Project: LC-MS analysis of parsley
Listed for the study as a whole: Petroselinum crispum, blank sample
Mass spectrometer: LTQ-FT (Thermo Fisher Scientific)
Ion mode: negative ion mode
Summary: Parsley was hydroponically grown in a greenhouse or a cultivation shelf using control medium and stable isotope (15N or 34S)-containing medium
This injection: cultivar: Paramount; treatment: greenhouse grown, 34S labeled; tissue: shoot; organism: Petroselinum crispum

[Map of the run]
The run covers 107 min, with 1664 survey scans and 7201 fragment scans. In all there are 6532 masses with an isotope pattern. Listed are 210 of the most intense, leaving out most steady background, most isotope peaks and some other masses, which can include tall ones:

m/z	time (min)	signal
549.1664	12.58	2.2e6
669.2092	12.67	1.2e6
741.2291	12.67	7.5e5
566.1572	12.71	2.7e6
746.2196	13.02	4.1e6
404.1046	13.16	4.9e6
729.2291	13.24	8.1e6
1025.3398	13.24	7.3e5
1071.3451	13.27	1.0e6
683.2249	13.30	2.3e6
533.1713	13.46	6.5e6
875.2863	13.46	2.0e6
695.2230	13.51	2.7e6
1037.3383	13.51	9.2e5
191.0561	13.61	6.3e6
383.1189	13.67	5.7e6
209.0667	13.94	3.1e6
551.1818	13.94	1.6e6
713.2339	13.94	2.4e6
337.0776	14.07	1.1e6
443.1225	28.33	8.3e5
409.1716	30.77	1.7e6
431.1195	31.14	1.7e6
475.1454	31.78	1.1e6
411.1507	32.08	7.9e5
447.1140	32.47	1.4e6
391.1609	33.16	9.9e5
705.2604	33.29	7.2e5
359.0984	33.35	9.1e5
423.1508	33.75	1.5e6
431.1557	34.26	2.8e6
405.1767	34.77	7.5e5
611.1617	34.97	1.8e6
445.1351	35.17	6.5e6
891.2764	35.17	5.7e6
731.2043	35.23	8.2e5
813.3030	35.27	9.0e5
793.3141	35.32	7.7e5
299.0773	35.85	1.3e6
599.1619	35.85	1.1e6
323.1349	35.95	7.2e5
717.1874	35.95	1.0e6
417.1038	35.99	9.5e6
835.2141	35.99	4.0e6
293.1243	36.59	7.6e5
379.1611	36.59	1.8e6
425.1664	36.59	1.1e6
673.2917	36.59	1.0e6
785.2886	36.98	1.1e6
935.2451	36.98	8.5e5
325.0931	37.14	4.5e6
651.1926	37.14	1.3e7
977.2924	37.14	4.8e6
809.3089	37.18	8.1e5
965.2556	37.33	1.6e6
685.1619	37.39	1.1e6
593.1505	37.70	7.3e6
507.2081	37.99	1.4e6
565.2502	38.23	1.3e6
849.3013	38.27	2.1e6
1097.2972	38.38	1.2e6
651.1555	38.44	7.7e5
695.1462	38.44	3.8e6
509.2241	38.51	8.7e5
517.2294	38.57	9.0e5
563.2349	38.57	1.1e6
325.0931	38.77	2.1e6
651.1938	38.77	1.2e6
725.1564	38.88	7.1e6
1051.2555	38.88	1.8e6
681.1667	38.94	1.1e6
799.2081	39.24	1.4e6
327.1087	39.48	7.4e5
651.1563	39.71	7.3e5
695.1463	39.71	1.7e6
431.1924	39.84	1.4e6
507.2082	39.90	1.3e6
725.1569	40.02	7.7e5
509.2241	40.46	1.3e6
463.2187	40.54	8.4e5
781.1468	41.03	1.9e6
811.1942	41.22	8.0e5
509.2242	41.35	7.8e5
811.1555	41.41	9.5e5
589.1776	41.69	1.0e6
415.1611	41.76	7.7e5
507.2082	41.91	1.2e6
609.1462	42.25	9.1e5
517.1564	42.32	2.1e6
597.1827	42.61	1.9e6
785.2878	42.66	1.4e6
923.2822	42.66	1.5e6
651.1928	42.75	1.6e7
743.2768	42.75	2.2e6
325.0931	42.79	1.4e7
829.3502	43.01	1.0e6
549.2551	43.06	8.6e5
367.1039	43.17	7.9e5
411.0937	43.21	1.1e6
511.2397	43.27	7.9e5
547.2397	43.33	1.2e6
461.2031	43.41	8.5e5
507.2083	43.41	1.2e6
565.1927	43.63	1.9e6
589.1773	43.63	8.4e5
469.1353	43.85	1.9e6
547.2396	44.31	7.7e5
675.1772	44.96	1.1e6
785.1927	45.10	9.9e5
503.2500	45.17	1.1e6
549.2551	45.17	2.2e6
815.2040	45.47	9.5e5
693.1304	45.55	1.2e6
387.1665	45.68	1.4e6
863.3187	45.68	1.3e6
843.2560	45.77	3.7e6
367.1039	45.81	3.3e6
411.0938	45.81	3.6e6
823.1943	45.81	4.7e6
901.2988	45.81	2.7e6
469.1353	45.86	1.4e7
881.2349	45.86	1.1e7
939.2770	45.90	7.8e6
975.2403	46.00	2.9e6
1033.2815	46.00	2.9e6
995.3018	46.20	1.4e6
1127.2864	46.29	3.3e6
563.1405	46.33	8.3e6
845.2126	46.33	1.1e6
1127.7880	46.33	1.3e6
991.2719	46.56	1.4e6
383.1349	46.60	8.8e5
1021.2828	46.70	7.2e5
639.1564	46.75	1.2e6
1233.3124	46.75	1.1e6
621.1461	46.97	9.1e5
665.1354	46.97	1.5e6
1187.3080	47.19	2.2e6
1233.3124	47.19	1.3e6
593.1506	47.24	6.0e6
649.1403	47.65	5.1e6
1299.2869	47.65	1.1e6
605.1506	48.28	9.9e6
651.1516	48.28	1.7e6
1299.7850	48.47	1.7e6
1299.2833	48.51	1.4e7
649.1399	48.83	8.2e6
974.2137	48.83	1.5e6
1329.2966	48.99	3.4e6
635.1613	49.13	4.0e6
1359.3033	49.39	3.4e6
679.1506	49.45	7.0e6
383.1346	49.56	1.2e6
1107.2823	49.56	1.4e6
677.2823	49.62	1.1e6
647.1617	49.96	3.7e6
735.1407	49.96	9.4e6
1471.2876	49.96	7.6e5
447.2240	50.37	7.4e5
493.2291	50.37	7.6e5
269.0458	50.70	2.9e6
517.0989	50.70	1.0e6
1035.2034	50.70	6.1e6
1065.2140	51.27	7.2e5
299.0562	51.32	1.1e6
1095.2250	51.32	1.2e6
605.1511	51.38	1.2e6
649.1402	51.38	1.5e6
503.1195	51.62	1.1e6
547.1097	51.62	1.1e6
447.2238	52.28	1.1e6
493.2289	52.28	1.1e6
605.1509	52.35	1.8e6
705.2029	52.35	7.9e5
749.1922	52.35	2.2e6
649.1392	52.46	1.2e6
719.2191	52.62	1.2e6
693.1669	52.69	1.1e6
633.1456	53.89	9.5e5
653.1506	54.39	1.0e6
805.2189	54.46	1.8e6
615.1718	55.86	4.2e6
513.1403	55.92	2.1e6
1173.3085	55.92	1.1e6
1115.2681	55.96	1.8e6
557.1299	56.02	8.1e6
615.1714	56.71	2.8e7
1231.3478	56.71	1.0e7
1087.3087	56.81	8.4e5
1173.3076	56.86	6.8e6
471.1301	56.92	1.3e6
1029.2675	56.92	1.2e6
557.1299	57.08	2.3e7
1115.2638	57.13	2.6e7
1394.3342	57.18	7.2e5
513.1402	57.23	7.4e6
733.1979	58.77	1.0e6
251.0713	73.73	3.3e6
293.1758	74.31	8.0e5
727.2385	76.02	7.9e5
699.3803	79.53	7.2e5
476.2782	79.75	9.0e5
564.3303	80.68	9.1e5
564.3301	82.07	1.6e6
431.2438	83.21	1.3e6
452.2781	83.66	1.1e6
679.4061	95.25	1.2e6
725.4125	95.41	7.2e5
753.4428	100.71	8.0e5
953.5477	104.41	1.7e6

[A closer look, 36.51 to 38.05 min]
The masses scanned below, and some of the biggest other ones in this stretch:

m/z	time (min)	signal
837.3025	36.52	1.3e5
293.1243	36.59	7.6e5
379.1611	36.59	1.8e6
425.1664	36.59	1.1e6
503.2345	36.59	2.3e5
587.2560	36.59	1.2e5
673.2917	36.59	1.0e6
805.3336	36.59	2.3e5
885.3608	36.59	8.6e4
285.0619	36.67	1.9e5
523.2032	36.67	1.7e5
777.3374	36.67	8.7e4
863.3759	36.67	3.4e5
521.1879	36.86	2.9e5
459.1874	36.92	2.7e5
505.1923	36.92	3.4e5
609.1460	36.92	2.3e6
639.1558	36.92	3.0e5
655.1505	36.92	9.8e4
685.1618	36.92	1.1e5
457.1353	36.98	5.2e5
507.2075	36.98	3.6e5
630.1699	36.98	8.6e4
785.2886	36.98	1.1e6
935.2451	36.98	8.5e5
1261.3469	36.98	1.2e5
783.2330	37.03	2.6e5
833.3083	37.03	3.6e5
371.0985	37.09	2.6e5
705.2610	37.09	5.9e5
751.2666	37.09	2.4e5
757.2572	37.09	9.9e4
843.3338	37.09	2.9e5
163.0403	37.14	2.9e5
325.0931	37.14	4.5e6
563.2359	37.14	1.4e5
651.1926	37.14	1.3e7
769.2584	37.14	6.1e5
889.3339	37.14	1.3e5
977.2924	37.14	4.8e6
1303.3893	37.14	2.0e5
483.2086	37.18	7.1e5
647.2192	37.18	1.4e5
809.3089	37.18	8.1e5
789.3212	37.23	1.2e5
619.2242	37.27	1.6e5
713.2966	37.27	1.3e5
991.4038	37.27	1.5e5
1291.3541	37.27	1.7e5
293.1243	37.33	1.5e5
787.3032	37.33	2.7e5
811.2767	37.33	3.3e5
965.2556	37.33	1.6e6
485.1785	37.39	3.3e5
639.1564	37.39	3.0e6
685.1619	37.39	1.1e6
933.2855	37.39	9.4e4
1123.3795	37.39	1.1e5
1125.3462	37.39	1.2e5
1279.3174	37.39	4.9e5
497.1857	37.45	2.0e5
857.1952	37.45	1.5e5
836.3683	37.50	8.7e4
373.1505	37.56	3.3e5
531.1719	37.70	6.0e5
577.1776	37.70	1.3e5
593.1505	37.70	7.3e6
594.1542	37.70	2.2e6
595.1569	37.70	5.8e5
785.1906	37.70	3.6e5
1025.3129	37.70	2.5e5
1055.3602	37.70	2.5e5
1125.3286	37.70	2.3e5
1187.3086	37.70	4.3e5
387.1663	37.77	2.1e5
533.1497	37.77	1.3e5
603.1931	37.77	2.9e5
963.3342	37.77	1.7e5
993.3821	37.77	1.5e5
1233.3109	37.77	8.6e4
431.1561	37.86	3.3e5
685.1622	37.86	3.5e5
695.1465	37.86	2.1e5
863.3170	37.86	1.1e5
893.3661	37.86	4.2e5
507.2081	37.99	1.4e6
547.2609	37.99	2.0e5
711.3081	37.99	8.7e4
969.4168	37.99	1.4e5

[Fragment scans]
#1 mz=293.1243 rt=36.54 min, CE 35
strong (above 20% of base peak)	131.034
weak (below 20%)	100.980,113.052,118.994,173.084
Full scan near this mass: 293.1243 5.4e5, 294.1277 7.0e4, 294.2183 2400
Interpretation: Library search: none. Ranked ion formulas (unconfirmed): C13H17N4O4-, score 0.12.

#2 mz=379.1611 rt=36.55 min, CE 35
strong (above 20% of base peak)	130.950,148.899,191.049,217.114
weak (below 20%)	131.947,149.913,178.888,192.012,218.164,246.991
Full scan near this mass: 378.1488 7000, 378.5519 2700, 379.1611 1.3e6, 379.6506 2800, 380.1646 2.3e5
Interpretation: Ion formula probably C16H27O10-. This ion alone may not settle the call. Some main peaks are unassigned, so the spectrum may be mixed.

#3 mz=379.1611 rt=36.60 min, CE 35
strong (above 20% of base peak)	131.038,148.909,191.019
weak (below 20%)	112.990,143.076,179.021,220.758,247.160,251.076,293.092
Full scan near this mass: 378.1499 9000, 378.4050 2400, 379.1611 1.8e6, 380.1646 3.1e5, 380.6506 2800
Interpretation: Ion formula probably C16H27O10-. This ion alone may not settle the call. Some main peaks are unassigned, so the spectrum may be mixed.

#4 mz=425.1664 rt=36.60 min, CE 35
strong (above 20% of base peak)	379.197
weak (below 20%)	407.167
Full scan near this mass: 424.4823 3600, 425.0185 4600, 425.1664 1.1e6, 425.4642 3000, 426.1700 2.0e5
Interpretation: Ion formula probably C17H29O12-. This scan alone may not settle the call. Some main peaks are unassigned, so the spectrum may be mixed.

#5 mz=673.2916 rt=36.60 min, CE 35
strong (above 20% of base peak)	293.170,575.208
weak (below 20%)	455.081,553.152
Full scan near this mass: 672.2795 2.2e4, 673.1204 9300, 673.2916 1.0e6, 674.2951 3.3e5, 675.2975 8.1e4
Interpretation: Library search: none. Ranked ion formulas (unconfirmed): C33H45N4O9S-, score 0.11.

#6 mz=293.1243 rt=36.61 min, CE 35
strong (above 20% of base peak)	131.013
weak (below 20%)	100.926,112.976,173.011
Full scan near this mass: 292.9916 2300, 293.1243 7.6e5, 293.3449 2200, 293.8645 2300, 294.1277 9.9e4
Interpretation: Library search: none. Ranked ion formulas (unconfirmed): C13H17N4O4-, score 0.12.

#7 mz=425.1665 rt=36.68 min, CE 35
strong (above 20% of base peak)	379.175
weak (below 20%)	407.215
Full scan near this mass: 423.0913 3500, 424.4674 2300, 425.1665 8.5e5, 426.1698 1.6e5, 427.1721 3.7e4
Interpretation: Ion formula C17H29O12-; adduct and structure open. This scan alone may not settle the call. Some main peaks are unassigned, so the spectrum may be mixed.

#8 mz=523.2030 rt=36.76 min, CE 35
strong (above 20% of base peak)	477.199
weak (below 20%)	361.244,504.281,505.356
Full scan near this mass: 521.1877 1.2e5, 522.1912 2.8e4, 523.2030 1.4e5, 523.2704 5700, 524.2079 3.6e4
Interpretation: Ion formula probably C22H35O14-. Confidence 0.65.
Assigned peaks: 477.199: C21H33O12- (CH2O2 lost)

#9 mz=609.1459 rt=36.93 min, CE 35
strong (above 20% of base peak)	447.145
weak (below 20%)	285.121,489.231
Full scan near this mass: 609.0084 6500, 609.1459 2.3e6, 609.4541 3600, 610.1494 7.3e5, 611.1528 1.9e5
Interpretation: Ion formula C27H29O16-; adduct and structure open. This scan alone may not settle the call. Confidence 0.95.

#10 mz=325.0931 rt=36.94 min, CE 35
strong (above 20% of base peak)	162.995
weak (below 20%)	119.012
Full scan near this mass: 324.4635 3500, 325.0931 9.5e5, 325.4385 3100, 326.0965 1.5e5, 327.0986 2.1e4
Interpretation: Ion formula probably C15H17O8-. May be an in-source fragment. Some main peaks are unassigned, so the spectrum may be mixed.

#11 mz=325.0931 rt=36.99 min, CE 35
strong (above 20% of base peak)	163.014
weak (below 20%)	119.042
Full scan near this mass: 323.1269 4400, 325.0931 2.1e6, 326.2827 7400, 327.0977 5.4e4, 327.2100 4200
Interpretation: Ion formula probably C15H17O8-. May be an in-source fragment. Some main peaks are unassigned, so the spectrum may be mixed.

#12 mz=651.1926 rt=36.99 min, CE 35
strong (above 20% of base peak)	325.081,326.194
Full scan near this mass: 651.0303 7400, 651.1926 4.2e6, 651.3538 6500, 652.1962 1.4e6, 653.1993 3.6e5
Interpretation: Elutes with scan 10, and together they fit one molecule, C15H18O8, as [M-H]- there and [2M-H]- here. The ion is then C30H35O16-.

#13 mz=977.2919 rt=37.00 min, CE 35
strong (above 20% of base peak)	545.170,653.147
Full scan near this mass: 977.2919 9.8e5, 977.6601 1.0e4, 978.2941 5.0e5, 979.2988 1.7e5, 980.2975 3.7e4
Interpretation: Ion formula probably C45H53O24-. This scan alone may not settle the call.

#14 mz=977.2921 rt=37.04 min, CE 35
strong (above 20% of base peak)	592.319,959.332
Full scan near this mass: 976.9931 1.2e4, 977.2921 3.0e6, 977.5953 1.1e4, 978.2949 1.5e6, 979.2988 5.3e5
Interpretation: Ion formula probably C45H53O24-. This scan alone may not settle the call. Some main peaks are unassigned, so the spectrum may be mixed.

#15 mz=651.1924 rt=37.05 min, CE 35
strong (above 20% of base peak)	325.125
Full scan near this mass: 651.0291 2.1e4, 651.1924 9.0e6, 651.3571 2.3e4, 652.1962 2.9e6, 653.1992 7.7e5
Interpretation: Elutes with scan 10, and together they fit one molecule, C15H18O8, as [M-H]- there and [2M-H]- here. That would make the ion C30H35O16-.

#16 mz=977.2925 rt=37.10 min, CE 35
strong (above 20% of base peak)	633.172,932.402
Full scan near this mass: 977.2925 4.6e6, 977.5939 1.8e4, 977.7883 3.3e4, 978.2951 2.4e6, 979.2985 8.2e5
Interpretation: Ion formula probably C45H53O24-. This scan alone may not settle the call. Some main peaks are unassigned, so the spectrum may be mixed.

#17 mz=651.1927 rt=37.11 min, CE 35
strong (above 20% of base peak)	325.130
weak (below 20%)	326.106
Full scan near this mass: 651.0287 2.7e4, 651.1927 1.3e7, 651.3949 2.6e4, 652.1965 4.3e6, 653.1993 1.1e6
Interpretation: Comes out with scan 10, and together they fit one molecule, C15H18O8, as [M-H]- there and [2M-H]- here. So this ion is probably C30H35O16-.
Assigned peaks: 325.130: C16H21O7-

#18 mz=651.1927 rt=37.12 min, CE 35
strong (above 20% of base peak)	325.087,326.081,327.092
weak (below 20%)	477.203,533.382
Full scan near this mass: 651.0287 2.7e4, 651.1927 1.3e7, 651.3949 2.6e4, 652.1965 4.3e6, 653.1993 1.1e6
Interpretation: Appears at about the same time as scan 10, and the two masses fit one molecule, C15H18O8, as [M-H]- there and [2M-H]- here. So this ion is probably C30H35O16-.
Assigned peaks: 325.087: C22H13O3-; 326.081: C18H14O6-•; 327.092: C11H19O11-

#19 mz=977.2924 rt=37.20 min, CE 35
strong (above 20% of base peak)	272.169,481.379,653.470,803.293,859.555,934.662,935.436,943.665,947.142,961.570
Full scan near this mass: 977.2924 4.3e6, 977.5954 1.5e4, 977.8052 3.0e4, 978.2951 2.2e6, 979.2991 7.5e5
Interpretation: Ion formula probably C45H53O24-. This scan alone may not settle the call. Some main peaks are unassigned, so the spectrum may be mixed.

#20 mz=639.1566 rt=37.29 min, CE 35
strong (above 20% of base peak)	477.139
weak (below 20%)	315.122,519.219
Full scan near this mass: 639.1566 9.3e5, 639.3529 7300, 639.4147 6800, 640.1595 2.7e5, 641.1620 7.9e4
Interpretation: Ion formula C28H31O17-; adduct and structure open. Confidence 0.94.
Assigned peaks: 477.139: C23H25O11-

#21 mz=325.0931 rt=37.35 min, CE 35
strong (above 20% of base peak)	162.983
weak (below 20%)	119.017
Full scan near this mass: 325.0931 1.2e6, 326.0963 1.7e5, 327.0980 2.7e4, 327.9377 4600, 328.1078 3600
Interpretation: Ion formula probably C15H17O8-. This scan alone may not settle the call. Some main peaks are unassigned, so the spectrum may be mixed.

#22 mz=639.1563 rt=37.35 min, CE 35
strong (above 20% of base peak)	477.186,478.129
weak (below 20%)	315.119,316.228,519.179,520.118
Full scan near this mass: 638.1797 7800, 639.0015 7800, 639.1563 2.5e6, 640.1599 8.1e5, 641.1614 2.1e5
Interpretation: Ion formula probably C28H31O17-. This ion alone may not settle the call. Some main peaks are unassigned, so the spectrum may be mixed.

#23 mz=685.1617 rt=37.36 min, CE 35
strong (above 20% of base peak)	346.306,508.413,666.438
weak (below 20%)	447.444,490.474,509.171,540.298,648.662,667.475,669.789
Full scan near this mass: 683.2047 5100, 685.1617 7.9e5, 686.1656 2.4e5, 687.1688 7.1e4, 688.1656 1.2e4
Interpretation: Comes out with scan 20, and together they fit one molecule, C28H32O17, as [M-H]- there and [M+HCOO]- here. That would make the ion C29H33O19-.

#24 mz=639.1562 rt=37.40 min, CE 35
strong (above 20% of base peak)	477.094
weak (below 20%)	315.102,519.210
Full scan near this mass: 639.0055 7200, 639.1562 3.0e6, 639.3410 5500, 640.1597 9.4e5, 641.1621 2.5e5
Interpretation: Ion formula probably C28H31O17-. This ion alone may not settle the call. Some main peaks are unassigned, so the spectrum may be mixed.

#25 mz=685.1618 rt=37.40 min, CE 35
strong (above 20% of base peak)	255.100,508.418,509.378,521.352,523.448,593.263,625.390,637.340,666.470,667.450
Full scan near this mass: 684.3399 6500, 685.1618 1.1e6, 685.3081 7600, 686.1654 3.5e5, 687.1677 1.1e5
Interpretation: Comes out with scan 20, and together they fit one molecule, C28H32O17, as [M-H]- there and [M+HCOO]- here. So this ion is probably C29H33O19-.

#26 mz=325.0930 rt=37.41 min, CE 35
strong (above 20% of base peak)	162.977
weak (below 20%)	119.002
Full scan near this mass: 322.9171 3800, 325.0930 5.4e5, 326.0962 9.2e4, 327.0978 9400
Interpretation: Ion formula probably C15H17O8-. This scan alone may not settle the call. Some main peaks are unassigned, so the spectrum may be mixed.

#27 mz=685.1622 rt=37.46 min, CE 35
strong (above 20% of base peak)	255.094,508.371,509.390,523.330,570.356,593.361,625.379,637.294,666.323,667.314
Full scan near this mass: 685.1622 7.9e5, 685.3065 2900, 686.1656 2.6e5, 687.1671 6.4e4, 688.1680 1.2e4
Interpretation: Appears at about the same time as scan 20, and the two masses fit one molecule, C28H32O17, as [M-H]- there and [M+HCOO]- here. That would make the ion C29H33O19-.

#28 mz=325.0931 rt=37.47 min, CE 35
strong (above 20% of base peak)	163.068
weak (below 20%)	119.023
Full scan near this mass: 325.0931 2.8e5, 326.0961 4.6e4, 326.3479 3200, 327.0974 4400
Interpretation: Ion formula probably C15H17O8-. This scan alone may not settle the call. Some main peaks are unassigned, so the spectrum may be mixed.

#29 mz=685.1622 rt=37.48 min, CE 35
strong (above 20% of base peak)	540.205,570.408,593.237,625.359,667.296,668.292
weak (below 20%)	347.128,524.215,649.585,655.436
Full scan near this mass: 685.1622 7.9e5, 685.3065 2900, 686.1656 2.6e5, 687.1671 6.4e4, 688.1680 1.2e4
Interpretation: Appears at about the same time as scan 20, and the two masses fit one molecule, C28H32O17, as [M-H]- there and [M+HCOO]- here. The ion is then C29H33O19-.

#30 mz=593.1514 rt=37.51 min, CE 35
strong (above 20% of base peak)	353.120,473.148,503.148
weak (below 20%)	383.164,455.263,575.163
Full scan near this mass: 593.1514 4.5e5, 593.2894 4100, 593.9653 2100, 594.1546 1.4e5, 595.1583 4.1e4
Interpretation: Ion formula C27H29O15-; adduct and structure open. This scan alone may not settle the call.

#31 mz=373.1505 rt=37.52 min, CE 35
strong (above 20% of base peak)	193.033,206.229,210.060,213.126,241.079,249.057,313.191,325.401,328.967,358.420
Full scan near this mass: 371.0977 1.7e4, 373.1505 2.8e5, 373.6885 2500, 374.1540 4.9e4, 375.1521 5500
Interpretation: Ion formula probably C17H25O9-. This scan alone may not settle the call. Some main peaks are unassigned, so the spectrum may be mixed.

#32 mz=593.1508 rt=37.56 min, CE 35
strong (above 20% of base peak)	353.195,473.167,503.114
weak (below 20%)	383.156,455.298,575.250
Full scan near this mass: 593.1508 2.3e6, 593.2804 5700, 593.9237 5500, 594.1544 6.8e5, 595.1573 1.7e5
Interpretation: Ion formula probably C27H29O15-.

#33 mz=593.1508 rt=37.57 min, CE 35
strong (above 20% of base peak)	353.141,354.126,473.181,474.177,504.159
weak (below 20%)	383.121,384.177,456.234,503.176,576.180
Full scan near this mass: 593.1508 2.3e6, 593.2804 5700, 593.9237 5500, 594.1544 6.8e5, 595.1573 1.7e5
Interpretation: Ion formula probably C27H29O15-. This scan alone may not settle the call.

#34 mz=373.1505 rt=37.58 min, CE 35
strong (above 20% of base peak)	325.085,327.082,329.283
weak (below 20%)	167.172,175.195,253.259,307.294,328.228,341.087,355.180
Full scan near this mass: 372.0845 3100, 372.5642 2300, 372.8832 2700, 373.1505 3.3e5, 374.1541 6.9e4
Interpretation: Ion formula probably C17H25O9-. This scan alone may not settle the call. Some main peaks are unassigned, so the spectrum may be mixed.

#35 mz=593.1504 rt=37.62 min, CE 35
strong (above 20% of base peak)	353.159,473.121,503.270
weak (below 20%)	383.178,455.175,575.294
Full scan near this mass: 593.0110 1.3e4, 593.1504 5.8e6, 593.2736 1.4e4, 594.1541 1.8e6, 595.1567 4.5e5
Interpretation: Ion formula probably C27H29O15-. This scan alone may not settle the call. Some main peaks are unassigned, so the spectrum may be mixed.

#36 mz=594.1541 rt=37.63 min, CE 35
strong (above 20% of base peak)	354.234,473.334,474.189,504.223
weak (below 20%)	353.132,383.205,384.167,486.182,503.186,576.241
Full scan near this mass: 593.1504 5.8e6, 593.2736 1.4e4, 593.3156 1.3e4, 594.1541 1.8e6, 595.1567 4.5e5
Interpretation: Ion formula probably C27H29O15-. The selected precursor is its M+1 isotope peak.

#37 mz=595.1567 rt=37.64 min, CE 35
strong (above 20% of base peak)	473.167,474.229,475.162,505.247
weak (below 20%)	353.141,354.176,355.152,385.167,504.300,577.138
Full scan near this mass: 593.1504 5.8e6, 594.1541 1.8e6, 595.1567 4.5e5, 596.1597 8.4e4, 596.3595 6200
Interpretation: Ion formula probably C27H29O15-. The selected precursor is its M+2 isotope peak.

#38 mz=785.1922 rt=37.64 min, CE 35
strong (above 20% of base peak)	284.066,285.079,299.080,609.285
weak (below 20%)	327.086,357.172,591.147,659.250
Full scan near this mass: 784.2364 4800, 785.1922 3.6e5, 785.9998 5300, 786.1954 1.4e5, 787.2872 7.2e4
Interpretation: Ion formula probably C37H37O19-. This scan alone may not settle the call. Some main peaks are unassigned, so the spectrum may be mixed.

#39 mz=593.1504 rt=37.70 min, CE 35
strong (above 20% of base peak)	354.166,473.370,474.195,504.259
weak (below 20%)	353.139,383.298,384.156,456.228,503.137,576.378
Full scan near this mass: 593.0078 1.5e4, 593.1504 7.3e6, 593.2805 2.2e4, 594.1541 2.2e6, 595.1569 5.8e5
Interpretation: Ion formula C27H29O15-; adduct and structure open. This scan alone may not settle the call. Some main peaks are unassigned, so the spectrum may be mixed.

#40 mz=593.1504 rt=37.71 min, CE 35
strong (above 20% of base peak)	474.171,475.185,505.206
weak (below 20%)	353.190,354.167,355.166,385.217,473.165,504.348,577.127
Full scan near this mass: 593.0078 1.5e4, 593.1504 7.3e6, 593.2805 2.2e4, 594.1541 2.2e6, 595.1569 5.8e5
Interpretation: Ion formula probably C27H29O15-. This scan alone may not settle the call. Some main peaks are unassigned, so the spectrum may be mixed.

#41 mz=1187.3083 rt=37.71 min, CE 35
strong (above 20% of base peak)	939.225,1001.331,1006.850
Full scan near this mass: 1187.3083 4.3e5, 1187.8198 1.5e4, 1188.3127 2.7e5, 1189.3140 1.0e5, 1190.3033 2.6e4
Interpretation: Ion formula probably C54H59O30-.

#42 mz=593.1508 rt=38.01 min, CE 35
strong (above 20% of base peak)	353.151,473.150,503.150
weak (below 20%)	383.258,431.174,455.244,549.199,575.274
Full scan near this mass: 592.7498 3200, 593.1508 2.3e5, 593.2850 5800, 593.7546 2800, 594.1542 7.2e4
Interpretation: Ion formula probably C27H29O15-. This scan alone may not settle the call. Some main peaks are unassigned, so the spectrum may be mixed.

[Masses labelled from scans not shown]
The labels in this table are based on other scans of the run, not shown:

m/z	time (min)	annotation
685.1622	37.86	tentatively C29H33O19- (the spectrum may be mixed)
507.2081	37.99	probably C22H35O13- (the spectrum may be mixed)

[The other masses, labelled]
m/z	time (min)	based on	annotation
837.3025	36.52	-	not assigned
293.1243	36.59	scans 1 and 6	not assigned
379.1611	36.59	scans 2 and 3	tentatively C16H27O10- (the spectrum may be mixed)
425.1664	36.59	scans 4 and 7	tentatively C17H29O12- (the spectrum may be mixed)
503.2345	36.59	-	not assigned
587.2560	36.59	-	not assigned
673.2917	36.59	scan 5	not assigned
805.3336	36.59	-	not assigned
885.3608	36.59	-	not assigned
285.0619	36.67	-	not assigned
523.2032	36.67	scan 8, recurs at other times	tentatively C22H35O14- (perhaps background, or a peak's tail)
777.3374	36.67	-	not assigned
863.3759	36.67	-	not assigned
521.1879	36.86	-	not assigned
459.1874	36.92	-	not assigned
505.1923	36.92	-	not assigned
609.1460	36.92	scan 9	probably C27H29O16-
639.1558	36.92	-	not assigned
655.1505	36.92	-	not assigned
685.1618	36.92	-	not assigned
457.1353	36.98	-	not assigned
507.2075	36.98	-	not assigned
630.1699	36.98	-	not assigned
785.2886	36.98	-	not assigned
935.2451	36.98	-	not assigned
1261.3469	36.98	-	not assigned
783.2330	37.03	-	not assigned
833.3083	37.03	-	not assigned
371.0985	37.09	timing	probably [M+HCOO]- of the molecule that gives 325.0931 (tentatively C15H18O8)
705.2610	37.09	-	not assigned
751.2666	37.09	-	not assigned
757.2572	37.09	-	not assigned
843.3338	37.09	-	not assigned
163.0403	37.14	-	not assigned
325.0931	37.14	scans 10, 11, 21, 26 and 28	tentatively C15H17O8- (the spectrum may be mixed), which with 371.0985 and 651.1926 fits [M-H]- of C15H18O8
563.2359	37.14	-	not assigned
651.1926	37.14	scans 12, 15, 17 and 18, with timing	probably [2M-H]- of the molecule that gives 325.0931 (tentatively C15H18O8)
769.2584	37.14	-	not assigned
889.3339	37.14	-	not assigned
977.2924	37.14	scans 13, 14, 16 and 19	tentatively C45H53O24-
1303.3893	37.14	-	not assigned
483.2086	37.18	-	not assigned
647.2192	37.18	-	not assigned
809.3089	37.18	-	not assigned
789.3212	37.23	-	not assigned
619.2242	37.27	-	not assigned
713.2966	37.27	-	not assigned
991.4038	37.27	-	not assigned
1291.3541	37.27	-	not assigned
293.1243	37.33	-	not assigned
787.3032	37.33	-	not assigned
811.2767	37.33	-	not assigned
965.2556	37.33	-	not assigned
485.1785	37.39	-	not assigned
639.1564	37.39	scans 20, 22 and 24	C28H31O17-, which with 685.1619 and 1279.3174 fits [M-H]- of C28H32O17
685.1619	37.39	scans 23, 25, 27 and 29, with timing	probably [M+HCOO]- of the molecule that gives 639.1564 (C28H32O17)
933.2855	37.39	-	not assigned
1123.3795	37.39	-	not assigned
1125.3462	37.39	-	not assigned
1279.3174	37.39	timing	probably [2M-H]- of the molecule that gives 639.1564 (C28H32O17)
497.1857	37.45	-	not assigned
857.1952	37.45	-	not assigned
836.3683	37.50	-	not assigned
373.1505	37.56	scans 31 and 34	tentatively C17H25O9- (the spectrum may be mixed)
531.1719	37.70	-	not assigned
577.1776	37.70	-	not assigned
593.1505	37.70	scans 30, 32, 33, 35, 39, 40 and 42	probably C27H29O15-
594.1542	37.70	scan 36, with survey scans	probably an isotope peak of 593.1505
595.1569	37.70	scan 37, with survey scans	probably an isotope peak of 593.1505
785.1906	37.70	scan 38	tentatively C37H37O19- (the spectrum may be mixed)
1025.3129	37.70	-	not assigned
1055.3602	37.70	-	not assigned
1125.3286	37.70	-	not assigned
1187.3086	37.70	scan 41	tentatively C54H59O30-
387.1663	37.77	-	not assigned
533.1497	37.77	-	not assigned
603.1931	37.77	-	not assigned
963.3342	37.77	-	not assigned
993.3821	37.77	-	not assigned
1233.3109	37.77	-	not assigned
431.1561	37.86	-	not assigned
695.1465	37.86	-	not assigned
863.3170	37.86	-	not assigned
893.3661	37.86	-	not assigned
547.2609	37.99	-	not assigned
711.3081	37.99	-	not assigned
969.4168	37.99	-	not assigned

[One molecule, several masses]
- At 37.14 min, 3 masses probably come from one molecule, C15H18O8: 325.0931 [M-H]-, 371.0985 [M+HCOO]- and 651.1926 [2M-H]-.
- At 37.39 min, 3 masses probably come from one molecule, C28H32O17: 639.1564 [M-H]-, 685.1619 [M+HCOO]- and 1279.3174 [2M-H]-.